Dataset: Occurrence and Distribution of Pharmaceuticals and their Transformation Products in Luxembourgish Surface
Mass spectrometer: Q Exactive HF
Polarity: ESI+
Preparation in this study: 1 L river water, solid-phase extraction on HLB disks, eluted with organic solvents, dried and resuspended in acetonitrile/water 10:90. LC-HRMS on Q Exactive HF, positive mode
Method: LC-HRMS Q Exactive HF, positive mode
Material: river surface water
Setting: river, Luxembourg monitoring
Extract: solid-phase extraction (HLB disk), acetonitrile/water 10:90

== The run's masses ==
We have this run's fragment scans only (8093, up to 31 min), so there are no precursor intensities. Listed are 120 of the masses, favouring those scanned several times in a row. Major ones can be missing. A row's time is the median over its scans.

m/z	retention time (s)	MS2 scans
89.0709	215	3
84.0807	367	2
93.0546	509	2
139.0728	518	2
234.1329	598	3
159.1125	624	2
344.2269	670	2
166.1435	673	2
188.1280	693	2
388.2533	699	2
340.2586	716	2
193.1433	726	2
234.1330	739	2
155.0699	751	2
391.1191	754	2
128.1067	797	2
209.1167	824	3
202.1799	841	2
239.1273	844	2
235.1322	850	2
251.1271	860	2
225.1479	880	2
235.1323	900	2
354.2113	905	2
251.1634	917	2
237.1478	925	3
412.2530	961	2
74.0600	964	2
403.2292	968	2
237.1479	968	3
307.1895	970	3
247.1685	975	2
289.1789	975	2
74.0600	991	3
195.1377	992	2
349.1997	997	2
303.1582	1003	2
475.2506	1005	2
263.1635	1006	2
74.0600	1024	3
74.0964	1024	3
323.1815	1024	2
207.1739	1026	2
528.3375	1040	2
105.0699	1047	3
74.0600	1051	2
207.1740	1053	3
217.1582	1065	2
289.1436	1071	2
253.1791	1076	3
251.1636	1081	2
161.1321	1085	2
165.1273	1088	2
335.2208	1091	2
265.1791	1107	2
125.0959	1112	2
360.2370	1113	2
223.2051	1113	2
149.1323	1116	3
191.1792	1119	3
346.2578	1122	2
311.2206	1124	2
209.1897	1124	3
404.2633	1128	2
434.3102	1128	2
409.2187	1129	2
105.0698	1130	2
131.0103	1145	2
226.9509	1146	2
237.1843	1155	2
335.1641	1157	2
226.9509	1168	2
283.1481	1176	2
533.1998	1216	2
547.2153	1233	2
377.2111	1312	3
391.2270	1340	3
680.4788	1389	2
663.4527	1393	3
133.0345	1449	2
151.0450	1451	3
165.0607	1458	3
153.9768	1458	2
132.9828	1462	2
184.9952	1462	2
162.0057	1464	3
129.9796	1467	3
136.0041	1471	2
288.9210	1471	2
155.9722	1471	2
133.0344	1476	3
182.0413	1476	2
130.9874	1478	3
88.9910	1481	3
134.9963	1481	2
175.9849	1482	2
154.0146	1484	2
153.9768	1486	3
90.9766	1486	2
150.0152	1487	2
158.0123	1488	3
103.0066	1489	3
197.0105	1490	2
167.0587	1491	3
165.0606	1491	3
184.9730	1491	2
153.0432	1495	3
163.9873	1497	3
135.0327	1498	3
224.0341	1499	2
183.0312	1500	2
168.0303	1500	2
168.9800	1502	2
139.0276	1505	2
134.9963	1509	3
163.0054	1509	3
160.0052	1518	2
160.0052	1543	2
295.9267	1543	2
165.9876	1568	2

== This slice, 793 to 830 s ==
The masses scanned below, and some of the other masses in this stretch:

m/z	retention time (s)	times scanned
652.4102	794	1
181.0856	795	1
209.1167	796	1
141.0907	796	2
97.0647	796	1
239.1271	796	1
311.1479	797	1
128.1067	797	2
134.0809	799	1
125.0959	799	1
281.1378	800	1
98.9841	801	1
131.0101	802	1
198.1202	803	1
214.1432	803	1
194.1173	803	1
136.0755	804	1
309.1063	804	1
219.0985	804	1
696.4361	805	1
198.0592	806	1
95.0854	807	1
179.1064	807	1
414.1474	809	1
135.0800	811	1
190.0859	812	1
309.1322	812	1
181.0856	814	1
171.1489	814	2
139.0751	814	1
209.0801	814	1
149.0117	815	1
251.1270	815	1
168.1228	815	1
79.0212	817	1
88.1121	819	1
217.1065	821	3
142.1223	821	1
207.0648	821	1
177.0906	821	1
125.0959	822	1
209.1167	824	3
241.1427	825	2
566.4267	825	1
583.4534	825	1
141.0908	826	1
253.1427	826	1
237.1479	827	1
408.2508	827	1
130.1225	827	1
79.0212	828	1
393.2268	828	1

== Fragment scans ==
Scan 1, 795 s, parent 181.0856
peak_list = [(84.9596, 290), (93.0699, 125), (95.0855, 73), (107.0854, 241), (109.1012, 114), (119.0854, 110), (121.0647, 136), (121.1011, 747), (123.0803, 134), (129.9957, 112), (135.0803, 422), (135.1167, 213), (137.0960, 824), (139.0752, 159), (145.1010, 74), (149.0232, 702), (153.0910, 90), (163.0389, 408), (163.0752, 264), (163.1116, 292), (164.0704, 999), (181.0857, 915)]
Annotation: The ion is C10H13O3+. (p = 1.00).
Peak assignments: 93.0699 C7H9+ loss of C3H4O3; 95.0855 C7H11+ loss of C3H2O3; 107.0854 C8H11+ loss of C2H2O3; 109.1012 C8H13+ loss of C2O3; 119.0854 C9H11+ loss of CH2O3; 121.0647 C8H9O+ loss of C2H4O2; 123.0803 C8H11O+ loss of C2H2O2; 135.0803 C9H11O+ loss of CH2O2; 137.0960 C9H13O+ loss of CO2; 139.0752 C8H11O2+ loss of C2H2O; 153.0910 C9H13O2+ loss of CO; 163.0752 C10H11O2+ loss of H2O; 181.0857 precursor

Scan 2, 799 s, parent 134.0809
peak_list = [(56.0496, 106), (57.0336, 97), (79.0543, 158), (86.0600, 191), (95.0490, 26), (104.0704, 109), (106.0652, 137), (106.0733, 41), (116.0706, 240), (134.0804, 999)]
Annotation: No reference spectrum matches. Formula: undetermined. Precursor loses H2O to 116.0706, CH2O to 104.0704. Low-mass fragments fit 116.0706 C5H10NO2+, 104.0704 C4H10NO2+, 86.0600 C4H8NO+, 57.0336 C3H5O+, 56.0496 C3H6N+.

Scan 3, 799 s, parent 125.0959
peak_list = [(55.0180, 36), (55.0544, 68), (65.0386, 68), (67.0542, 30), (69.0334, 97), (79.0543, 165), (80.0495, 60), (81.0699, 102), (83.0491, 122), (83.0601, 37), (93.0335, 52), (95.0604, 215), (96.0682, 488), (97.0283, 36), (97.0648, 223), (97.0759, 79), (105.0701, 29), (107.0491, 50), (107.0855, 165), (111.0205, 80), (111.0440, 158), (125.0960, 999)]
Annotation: The ion is C8H13O+.

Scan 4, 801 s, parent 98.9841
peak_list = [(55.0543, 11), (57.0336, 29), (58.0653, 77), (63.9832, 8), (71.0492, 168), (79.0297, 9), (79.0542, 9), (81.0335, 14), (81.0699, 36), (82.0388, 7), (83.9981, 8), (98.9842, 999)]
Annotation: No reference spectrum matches. Formula: undetermined.

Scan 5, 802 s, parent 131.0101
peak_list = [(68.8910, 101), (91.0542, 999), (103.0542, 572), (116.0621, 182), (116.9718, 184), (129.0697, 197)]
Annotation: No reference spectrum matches. Formula: undetermined.

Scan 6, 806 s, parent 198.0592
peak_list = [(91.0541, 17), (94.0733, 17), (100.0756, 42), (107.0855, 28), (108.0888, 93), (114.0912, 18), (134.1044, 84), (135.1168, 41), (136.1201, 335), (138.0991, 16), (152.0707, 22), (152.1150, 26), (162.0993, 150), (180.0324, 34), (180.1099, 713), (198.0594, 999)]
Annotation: Tentative composition C6H13FNO3S+. This spectrum alone may not be enough to confirm it.

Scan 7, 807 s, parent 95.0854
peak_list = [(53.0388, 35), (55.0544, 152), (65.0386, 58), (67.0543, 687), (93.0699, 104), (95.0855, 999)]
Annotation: The ion is C7H11+. (p = 1.00).
Peak assignments: 53.0388 C4H5+ loss of C3H6; 55.0544 C4H7+ loss of C3H4; 65.0386 C5H5+ loss of C2H6; 67.0543 C5H7+ loss of C2H4; 95.0855 precursor

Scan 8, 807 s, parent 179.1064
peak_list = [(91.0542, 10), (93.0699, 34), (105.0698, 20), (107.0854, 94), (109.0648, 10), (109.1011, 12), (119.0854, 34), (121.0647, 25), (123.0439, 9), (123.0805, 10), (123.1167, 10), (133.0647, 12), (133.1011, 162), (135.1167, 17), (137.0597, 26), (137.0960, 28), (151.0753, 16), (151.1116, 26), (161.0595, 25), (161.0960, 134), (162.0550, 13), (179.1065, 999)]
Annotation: The ion is C11H15O2+. (p = 1.00).
Peak assignments: 91.0542 C7H7+ loss of C4H8O2; 93.0699 C7H9+ loss of C4H6O2; 105.0698 C8H9+ loss of C3H6O2; 107.0854 C8H11+ loss of C3H4O2; 109.0648 C7H9O+ loss of C4H6O; 109.1011 C8H13+ loss of C3H2O2; 119.0854 C9H11+ loss of C2H4O2; 121.0647 C8H9O+ loss of C3H6O; 123.0439 C7H7O2+ loss of C4H8; 123.0805 C8H11O+ loss of C3H4O; 123.1167 C9H15+ loss of C2O2; 133.0647 C9H9O+ loss of C2H6O; 133.1011 C10H13+ loss of CH2O2; 135.1167 C10H15+ loss of CO2; 137.0597 C8H9O2+ loss of C3H6; 137.0960 C9H13O+ loss of C2H2O; 151.0753 C9H11O2+ loss of C2H4; 151.1116 C10H15O+ loss of CO; 161.0960 C11H13O+ loss of H2O; 179.1065 precursor

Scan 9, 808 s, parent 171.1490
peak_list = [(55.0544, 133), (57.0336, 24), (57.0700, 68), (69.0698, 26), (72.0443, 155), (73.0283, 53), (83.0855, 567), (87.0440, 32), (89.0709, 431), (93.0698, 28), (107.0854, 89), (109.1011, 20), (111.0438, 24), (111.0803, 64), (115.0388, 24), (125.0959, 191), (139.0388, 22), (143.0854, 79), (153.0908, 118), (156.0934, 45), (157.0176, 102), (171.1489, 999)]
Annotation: Ion C9H19N2O+, likely [M+H]+ of C9H18N2O; structure open. (p = 0.97).
Peak assignments: 55.0544 C4H7+; 57.0336 C3H5O+; 57.0700 C4H9+; 69.0698 C5H9+; 72.0443 C3H6NO+ loss of C6H13N; 83.0855 C6H11+ loss of C3H8N2O; 89.0709 C3H9N2O+ loss of C6H10; 93.0698 C7H9+; 107.0854 C8H11+; 111.0803 C7H11O+ loss of C2H8N2; 125.0959 C8H13O+ loss of CH6N2; 171.1489 precursor

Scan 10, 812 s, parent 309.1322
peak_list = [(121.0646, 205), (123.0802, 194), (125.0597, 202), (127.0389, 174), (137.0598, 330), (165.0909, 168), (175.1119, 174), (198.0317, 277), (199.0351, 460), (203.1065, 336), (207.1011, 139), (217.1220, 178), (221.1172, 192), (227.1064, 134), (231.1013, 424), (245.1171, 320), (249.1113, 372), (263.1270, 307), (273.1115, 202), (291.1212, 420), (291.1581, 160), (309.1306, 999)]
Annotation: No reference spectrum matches. Formula: undetermined. Precursor loses H2O to 291.1212, CH2O2 to 263.1270, C2H4O2 to 249.1113, CH2O2 + H2O to 245.1171. Low-mass fragments fit 127.0389 C6H7O3+, 125.0597 C7H9O2+, 123.0802 C8H11O+, 121.0646 C8H9O+.

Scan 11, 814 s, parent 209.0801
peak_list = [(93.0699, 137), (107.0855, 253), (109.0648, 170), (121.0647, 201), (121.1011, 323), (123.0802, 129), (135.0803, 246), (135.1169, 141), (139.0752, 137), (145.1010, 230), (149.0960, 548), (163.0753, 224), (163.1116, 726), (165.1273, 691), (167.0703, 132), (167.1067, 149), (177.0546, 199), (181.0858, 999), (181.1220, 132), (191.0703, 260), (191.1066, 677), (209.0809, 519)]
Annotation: The ion is C11H13O4+. (p = 1.00).
Peak assignments: 93.0699 C7H9+; 107.0855 C8H11+; 109.0648 C7H9O+; 121.0647 C8H9O+ loss of C3H4O3; 121.1011 C9H13+ loss of C2O4; 123.0802 C8H11O+ loss of C3H2O3; 135.0803 C9H11O+ loss of C2H2O3; 139.0752 C8H11O2+ loss of C3H2O2; 163.0753 C10H11O2+ loss of CH2O2; 167.0703 C9H11O3+ loss of C2H2O; 177.0546 C10H9O3+ loss of CH4O; 181.0858 C10H13O3+ loss of CO; 191.0703 C11H11O3+ loss of H2O; 209.0809 precursor

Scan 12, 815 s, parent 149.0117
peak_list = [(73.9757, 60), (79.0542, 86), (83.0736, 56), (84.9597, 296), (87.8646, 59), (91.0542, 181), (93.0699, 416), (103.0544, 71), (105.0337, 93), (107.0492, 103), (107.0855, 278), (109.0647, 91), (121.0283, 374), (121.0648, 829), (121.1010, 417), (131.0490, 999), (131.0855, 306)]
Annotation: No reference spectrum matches. Formula: undetermined.

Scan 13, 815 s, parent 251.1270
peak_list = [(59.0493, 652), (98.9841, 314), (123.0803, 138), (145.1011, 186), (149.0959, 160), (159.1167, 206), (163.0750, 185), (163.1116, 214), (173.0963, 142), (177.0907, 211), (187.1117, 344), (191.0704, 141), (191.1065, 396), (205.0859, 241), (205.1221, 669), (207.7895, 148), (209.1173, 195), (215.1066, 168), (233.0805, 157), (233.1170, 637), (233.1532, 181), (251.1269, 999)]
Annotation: Ion C14H19O4+, likely [M+H]+ of C14H18O4; structure open. (p = 0.81).
Peak assignments: 59.0493 C3H7O+; 123.0803 C8H11O+; 145.1011 C11H13+; 149.0959 C10H13O+; 159.1167 C12H15+ loss of C2H4O4; 163.0750 C10H11O2+ loss of C4H8O2; 163.1116 C11H15O+ loss of C3H4O3; 173.0963 C12H13O+ loss of C2H6O3; 177.0907 C11H13O2+ loss of C3H6O2; 187.1117 C13H15O+ loss of CH2O2 + H2O; 191.0704 C11H11O3+ loss of C3H8O; 191.1065 C12H15O2+ loss of C2H4O2; 205.0859 C12H13O3+ loss of C2H6O; 205.1221 C13H17O2+ loss of CH2O2; 209.1173 C12H17O3+ loss of C2H2O; 215.1066 C14H15O2+ loss of 2 H2O; 233.1170 C14H17O3+ loss of H2O; 251.1269 precursor

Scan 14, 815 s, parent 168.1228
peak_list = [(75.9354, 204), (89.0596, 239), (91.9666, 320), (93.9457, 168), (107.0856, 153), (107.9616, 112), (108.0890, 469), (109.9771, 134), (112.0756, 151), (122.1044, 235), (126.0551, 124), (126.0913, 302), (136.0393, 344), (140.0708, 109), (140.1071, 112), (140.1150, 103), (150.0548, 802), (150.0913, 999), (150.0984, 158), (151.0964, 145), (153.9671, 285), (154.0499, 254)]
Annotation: Tentative composition C6H18NO4+. Another ion of the same compound would help confirm this.

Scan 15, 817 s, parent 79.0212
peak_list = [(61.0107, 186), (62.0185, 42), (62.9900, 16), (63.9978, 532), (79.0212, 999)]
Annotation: Dimethyl sulfoxide, C[S+](C)[O-]; C2H6OS, [M+H]+. No standard was run. (p = 0.90).
Peak assignments: 61.0107 C2H5S+ loss of H2O; 79.0212 precursor
Structure candidates for C2H6OS [M+H]+, most likely first: Dimethyl sulfoxide, C[S+](C)[O-] (0.90); other (0.10)

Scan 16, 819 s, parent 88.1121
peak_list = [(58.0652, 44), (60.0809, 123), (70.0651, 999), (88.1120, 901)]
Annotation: Ion C5H14N+, likely [M+H]+ of C5H13N; structure open.

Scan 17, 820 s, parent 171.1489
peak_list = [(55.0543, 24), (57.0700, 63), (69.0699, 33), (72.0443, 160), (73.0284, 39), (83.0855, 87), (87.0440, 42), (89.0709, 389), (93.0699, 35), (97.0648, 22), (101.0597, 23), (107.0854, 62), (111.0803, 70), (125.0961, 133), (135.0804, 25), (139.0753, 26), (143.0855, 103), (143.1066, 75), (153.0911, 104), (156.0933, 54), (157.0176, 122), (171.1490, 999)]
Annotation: [M+H]+ of C9H18N2O; a weak lead is 3-Cyclohexyl-1,1-dimethylurea, CN(C)C(=O)NC1CCCCC1 or something close to it. (p = 0.56).
Peak assignments: 55.0543 C4H7+; 57.0700 C4H9+; 69.0699 C5H9+; 72.0443 C3H6NO+ loss of C6H13N; 83.0855 C6H11+ loss of C3H8N2O; 89.0709 C3H9N2O+ loss of C6H10; 93.0699 C7H9+; 97.0648 C6H9O+ loss of C3H10N2; 107.0854 C8H11+; 111.0803 C7H11O+ loss of C2H8N2; 125.0961 C8H13O+ loss of CH6N2; 171.1490 precursor
Structure candidates for C9H18N2O [M+H]+, most likely first: 3-Cyclohexyl-1,1-dimethylurea, CN(C)C(=O)NC1CCCCC1 (0.36); other (0.64)

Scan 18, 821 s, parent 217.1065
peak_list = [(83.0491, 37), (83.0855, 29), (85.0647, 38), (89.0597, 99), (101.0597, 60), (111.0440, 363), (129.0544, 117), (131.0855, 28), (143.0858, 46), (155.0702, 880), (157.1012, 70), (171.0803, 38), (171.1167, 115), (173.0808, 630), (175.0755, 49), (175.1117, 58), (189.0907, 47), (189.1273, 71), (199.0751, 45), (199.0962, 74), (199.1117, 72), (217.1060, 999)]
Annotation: [M+H]+ of C10H16O5; a weak lead is Lactone G (AA-DEG), O=C1CCCCC(=O)OCCOCCO1 or something close to it. (p = 0.60).
Peak assignments: 83.0491 C5H7O+; 85.0647 C5H9O+; 89.0597 C4H9O2+; 101.0597 C5H9O2+; 111.0440 C6H7O2+; 129.0544 C6H9O3+ loss of C4H8O2; 155.0702 C8H11O3+ loss of C2H6O2; 173.0808 C8H13O4+ loss of C2H4O; 199.0962 C10H15O4+ loss of H2O; 217.1060 precursor
Structure candidates for C10H16O5 [M+H]+, most likely first: Lactone G (AA-DEG), O=C1CCCCC(=O)OCCOCCO1 (0.46); other (0.54)

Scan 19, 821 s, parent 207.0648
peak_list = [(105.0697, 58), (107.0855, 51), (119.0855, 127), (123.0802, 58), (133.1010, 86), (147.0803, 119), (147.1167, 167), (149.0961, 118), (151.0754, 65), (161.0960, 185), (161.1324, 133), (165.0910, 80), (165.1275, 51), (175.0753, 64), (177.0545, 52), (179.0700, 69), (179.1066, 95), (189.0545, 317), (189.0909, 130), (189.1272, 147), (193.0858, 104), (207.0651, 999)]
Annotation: Ion C11H11O4+, likely [M+H]+ of C11H10O4; structure open.

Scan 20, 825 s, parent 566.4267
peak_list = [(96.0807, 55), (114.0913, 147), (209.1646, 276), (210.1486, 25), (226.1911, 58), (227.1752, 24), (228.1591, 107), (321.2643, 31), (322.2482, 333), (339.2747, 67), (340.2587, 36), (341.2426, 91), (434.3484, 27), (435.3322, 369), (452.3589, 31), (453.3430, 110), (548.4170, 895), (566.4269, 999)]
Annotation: [M+H]+ of C30H55N5O5; best candidate, uncertain: O=C1CCCCCNC(=O)CCCCCNC(=O)CCCCCNC(=O)CCCCCNC(=O)CCCCCN1. (p = 0.58).
Peak assignments: 96.0807 C6H10N+; 114.0913 C6H12NO+; 209.1646 C12H21N2O+; 226.1911 C12H24N3O+; 228.1591 C12H22NO3+; 322.2482 C18H32N3O2+; 339.2747 C18H35N4O2+; 340.2587 C18H34N3O3+; 341.2426 C18H33N2O4+; 435.3322 C24H43N4O3+; 453.3430 C24H45N4O4+; 548.4170 C30H54N5O4+ loss of H2O; 566.4269 precursor
Structure candidates for C30H55N5O5 [M+H]+, most likely first: O=C1CCCCCNC(=O)CCCCCNC(=O)CCCCCNC(=O)CCCCCNC(=O)CCCCCN1 (0.58); other (0.42)

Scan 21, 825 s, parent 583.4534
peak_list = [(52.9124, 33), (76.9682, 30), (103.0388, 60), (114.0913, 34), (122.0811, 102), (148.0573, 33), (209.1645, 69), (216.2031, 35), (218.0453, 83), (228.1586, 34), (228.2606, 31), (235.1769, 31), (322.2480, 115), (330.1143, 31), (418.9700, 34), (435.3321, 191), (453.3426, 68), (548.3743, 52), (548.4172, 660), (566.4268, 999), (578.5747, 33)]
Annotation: Elutes with scan 20, and together they fit one molecule, C30H55N5O5, as [M+H]+ there and [M+NH4]+ here. So this ion is probably C30H59N6O5+.
Peak assignments: 103.0388 C4H7O3+; 122.0811 C4H12NO3+; 209.1645 C12H21N2O+; 322.2480 C18H32N3O2+; 435.3321 C24H43N4O3+; 453.3426 C24H45N4O4+; 548.4172 C30H54N5O4+ loss of H2O + NH3; 566.4268 C30H56N5O5+ loss of NH3
Structure candidates for C30H55N5O5 [M+NH4]+, most likely first: O=C1CCCCCNC(=O)CCCCCNC(=O)CCCCCNC(=O)CCCCCNC(=O)CCCCCN1 (0.49); other (0.51)

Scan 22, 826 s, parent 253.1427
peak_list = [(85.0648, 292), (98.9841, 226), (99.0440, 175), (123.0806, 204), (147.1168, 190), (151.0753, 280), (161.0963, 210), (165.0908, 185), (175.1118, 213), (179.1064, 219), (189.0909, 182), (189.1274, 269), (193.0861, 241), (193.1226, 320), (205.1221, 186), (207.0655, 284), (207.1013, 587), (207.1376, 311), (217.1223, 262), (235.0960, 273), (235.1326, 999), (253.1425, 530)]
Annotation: The ion is C14H21O4+. (p = 1.00).
Peak assignments: 85.0648 C5H9O+; 99.0440 C5H7O2+; 123.0806 C8H11O+; 147.1168 C11H15+; 151.0753 C9H11O2+; 161.0963 C11H13O+ loss of C3H8O3; 165.0908 C10H13O2+ loss of C4H8O2; 175.1118 C12H15O+ loss of C2H6O3; 179.1064 C11H15O2+ loss of C3H6O2; 189.0909 C12H13O2+; 189.1274 C13H17O+ loss of CH2O2 + H2O; 193.0861 C11H13O3+ loss of C3H8O; 193.1226 C12H17O2+ loss of C2H4O2; 205.1221 C13H17O2+ loss of CH4O2; 207.1013 C12H15O3+ loss of C2H6O; 207.1376 C13H19O2+ loss of CH2O2; 217.1223 C14H17O2+ loss of 2 H2O; 235.1326 C14H19O3+ loss of H2O; 253.1425 precursor

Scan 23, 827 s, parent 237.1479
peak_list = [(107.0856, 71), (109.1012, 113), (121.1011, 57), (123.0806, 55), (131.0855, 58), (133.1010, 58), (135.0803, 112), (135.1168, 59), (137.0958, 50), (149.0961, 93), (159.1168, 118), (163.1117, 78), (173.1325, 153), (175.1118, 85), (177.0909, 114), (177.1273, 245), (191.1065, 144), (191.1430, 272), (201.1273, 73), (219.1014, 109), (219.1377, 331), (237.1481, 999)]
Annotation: Ion C14H21O3+, likely [M+H]+ of C14H20O3; structure open. A better scan would help confirm this. (p = 0.73).
Peak assignments: 107.0856 C8H11+; 109.1012 C8H13+; 121.1011 C9H13+; 123.0806 C8H11O+; 131.0855 C10H11+; 133.1010 C10H13+; 135.0803 C9H11O+; 135.1168 C10H15+; 137.0958 C9H13O+; 149.0961 C10H13O+ loss of C4H8O2; 159.1168 C12H15+ loss of C2H6O3; 163.1117 C11H15O+ loss of C3H6O2; 173.1325 C13H17+ loss of CH2O2 + H2O; 175.1118 C12H15O+ loss of C2H6O2; 177.0909 C11H13O2+ loss of C3H8O; 177.1273 C12H17O+ loss of C2H4O2; 191.1065 C12H15O2+ loss of C2H6O; 191.1430 C13H19O+ loss of CH2O2; 201.1273 C14H17O+ loss of 2 H2O; 219.1377 C14H19O2+ loss of H2O; 237.1481 precursor

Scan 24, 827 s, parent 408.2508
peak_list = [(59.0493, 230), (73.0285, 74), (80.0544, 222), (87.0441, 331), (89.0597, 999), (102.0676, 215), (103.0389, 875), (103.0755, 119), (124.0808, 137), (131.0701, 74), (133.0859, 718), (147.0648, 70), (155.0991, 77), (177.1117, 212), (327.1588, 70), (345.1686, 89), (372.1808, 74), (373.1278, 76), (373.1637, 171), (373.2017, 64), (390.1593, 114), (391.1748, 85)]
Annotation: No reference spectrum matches. Formula candidates: C19H39NO6P+ 0.18. Low-mass fragments fit 133.0859 C6H13O3+, 131.0701 C6H11O3+, 103.0755 C5H11O2+, 103.0389 C4H7O3+, 89.0597 C4H9O2+, 87.0441 C4H7O2+, 73.0285 C3H5O2+, 59.0493 C3H7O+. Possible markers: 133.0859 (polyethylene glycol unit), 89.0597 (polyethylene glycol unit).

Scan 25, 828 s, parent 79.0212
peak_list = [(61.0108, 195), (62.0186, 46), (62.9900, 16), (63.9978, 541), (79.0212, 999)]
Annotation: Dimethyl sulfoxide, C[S+](C)[O-]; C2H6OS, [M+H]+. No standard was run. (p = 0.90).
Peak assignments: 61.0108 C2H5S+ loss of H2O; 79.0212 precursor
Structure candidates for C2H6OS [M+H]+, most likely first: Dimethyl sulfoxide, C[S+](C)[O-] (0.90); other (0.10)

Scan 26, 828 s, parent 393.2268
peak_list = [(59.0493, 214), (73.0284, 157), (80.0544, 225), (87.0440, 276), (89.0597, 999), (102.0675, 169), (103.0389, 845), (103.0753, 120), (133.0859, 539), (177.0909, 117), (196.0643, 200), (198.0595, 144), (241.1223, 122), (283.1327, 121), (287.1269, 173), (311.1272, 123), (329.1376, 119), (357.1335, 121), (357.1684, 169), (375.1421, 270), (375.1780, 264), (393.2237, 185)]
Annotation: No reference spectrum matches. Formula: undetermined. Low-mass fragments fit 133.0859 C6H13O3+, 103.0753 C5H11O2+, 103.0389 C4H7O3+, 89.0597 C4H9O2+, 87.0440 C4H7O2+, 73.0284 C3H5O2+, 59.0493 C3H7O+. Possible markers: 133.0859 (polyethylene glycol unit), 89.0597 (polyethylene glycol unit).

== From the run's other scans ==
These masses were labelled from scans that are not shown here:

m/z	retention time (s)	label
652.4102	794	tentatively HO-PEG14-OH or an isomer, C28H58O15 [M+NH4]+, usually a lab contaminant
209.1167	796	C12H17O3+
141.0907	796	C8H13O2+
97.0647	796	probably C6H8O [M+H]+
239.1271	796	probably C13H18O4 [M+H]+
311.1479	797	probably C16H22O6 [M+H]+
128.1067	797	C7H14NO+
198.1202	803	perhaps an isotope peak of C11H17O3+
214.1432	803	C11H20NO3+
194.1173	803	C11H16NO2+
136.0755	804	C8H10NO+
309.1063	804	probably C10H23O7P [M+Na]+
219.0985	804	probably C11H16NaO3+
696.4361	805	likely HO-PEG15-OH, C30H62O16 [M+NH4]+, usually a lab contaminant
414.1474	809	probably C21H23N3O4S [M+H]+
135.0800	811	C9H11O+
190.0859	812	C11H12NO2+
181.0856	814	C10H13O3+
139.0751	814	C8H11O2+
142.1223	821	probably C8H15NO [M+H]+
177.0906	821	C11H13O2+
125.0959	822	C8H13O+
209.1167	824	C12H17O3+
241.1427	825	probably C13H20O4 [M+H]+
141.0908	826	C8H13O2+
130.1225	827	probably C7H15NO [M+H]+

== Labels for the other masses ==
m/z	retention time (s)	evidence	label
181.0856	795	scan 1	C10H13O3+
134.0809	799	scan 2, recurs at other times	unassigned (perhaps background, or a peak's tail)
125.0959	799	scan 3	probably C8H13O+
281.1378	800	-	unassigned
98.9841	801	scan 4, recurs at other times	unassigned (perhaps background, or a peak's tail)
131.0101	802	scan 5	unassigned
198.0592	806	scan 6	tentatively C6H13FNO3S+
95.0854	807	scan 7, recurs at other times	C7H11+ (perhaps background, or a peak's tail)
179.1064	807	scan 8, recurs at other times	C11H15O2+ (perhaps background, or a peak's tail)
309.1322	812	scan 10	unassigned
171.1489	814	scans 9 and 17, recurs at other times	tentatively 3-Cyclohexyl-1,1-dimethylurea or an isomer, C9H18N2O [M+H]+ (perhaps background, or a peak's tail)
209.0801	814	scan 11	C11H13O4+
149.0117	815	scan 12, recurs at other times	unassigned (perhaps background, or a peak's tail)
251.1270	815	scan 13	probably C14H18O4 [M+H]+
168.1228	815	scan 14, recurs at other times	tentatively C6H18NO4+ (perhaps background, or a peak's tail)
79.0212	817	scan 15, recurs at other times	Dimethyl sulfoxide, C2H6OS [M+H]+, usually a lab contaminant (perhaps background, or a peak's tail)
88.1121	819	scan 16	probably C5H13N [M+H]+
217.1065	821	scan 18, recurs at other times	tentatively Lactone G (AA-DEG) or an isomer, C10H16O5 [M+H]+, usually a lab contaminant (perhaps background, or a peak's tail)
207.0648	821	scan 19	probably C11H10O4 [M+H]+
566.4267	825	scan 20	tentatively O=C1CCCCCNC(=O)CCCCCNC(=O)CCCCCNC(=O)CCCCCNC(=O)CCCCCN1, C30H55N5O5 [M+H]+, usually a lab contaminant
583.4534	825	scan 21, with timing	probably [M+NH4]+ of the molecule that gives 566.4267 (C30H55N5O5), usually a lab contaminant
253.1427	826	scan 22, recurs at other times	C14H21O4+ (perhaps background, or a peak's tail)
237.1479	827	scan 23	probably C14H20O3 [M+H]+
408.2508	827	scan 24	unassigned
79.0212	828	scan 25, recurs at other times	Dimethyl sulfoxide, C2H6OS [M+H]+, usually a lab contaminant (perhaps background, or a peak's tail)
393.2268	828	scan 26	unassigned

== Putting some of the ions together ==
- At 825 s, 2 masses probably come from one molecule, tentatively O=C1CCCCCNC(=O)CCCCCNC(=O)CCCCCNC(=O)CCCCCNC(=O)CCCCCN1 (C30H55N5O5), usually a lab contaminant: 566.4267 [M+H]+ and 583.4534 [M+NH4]+.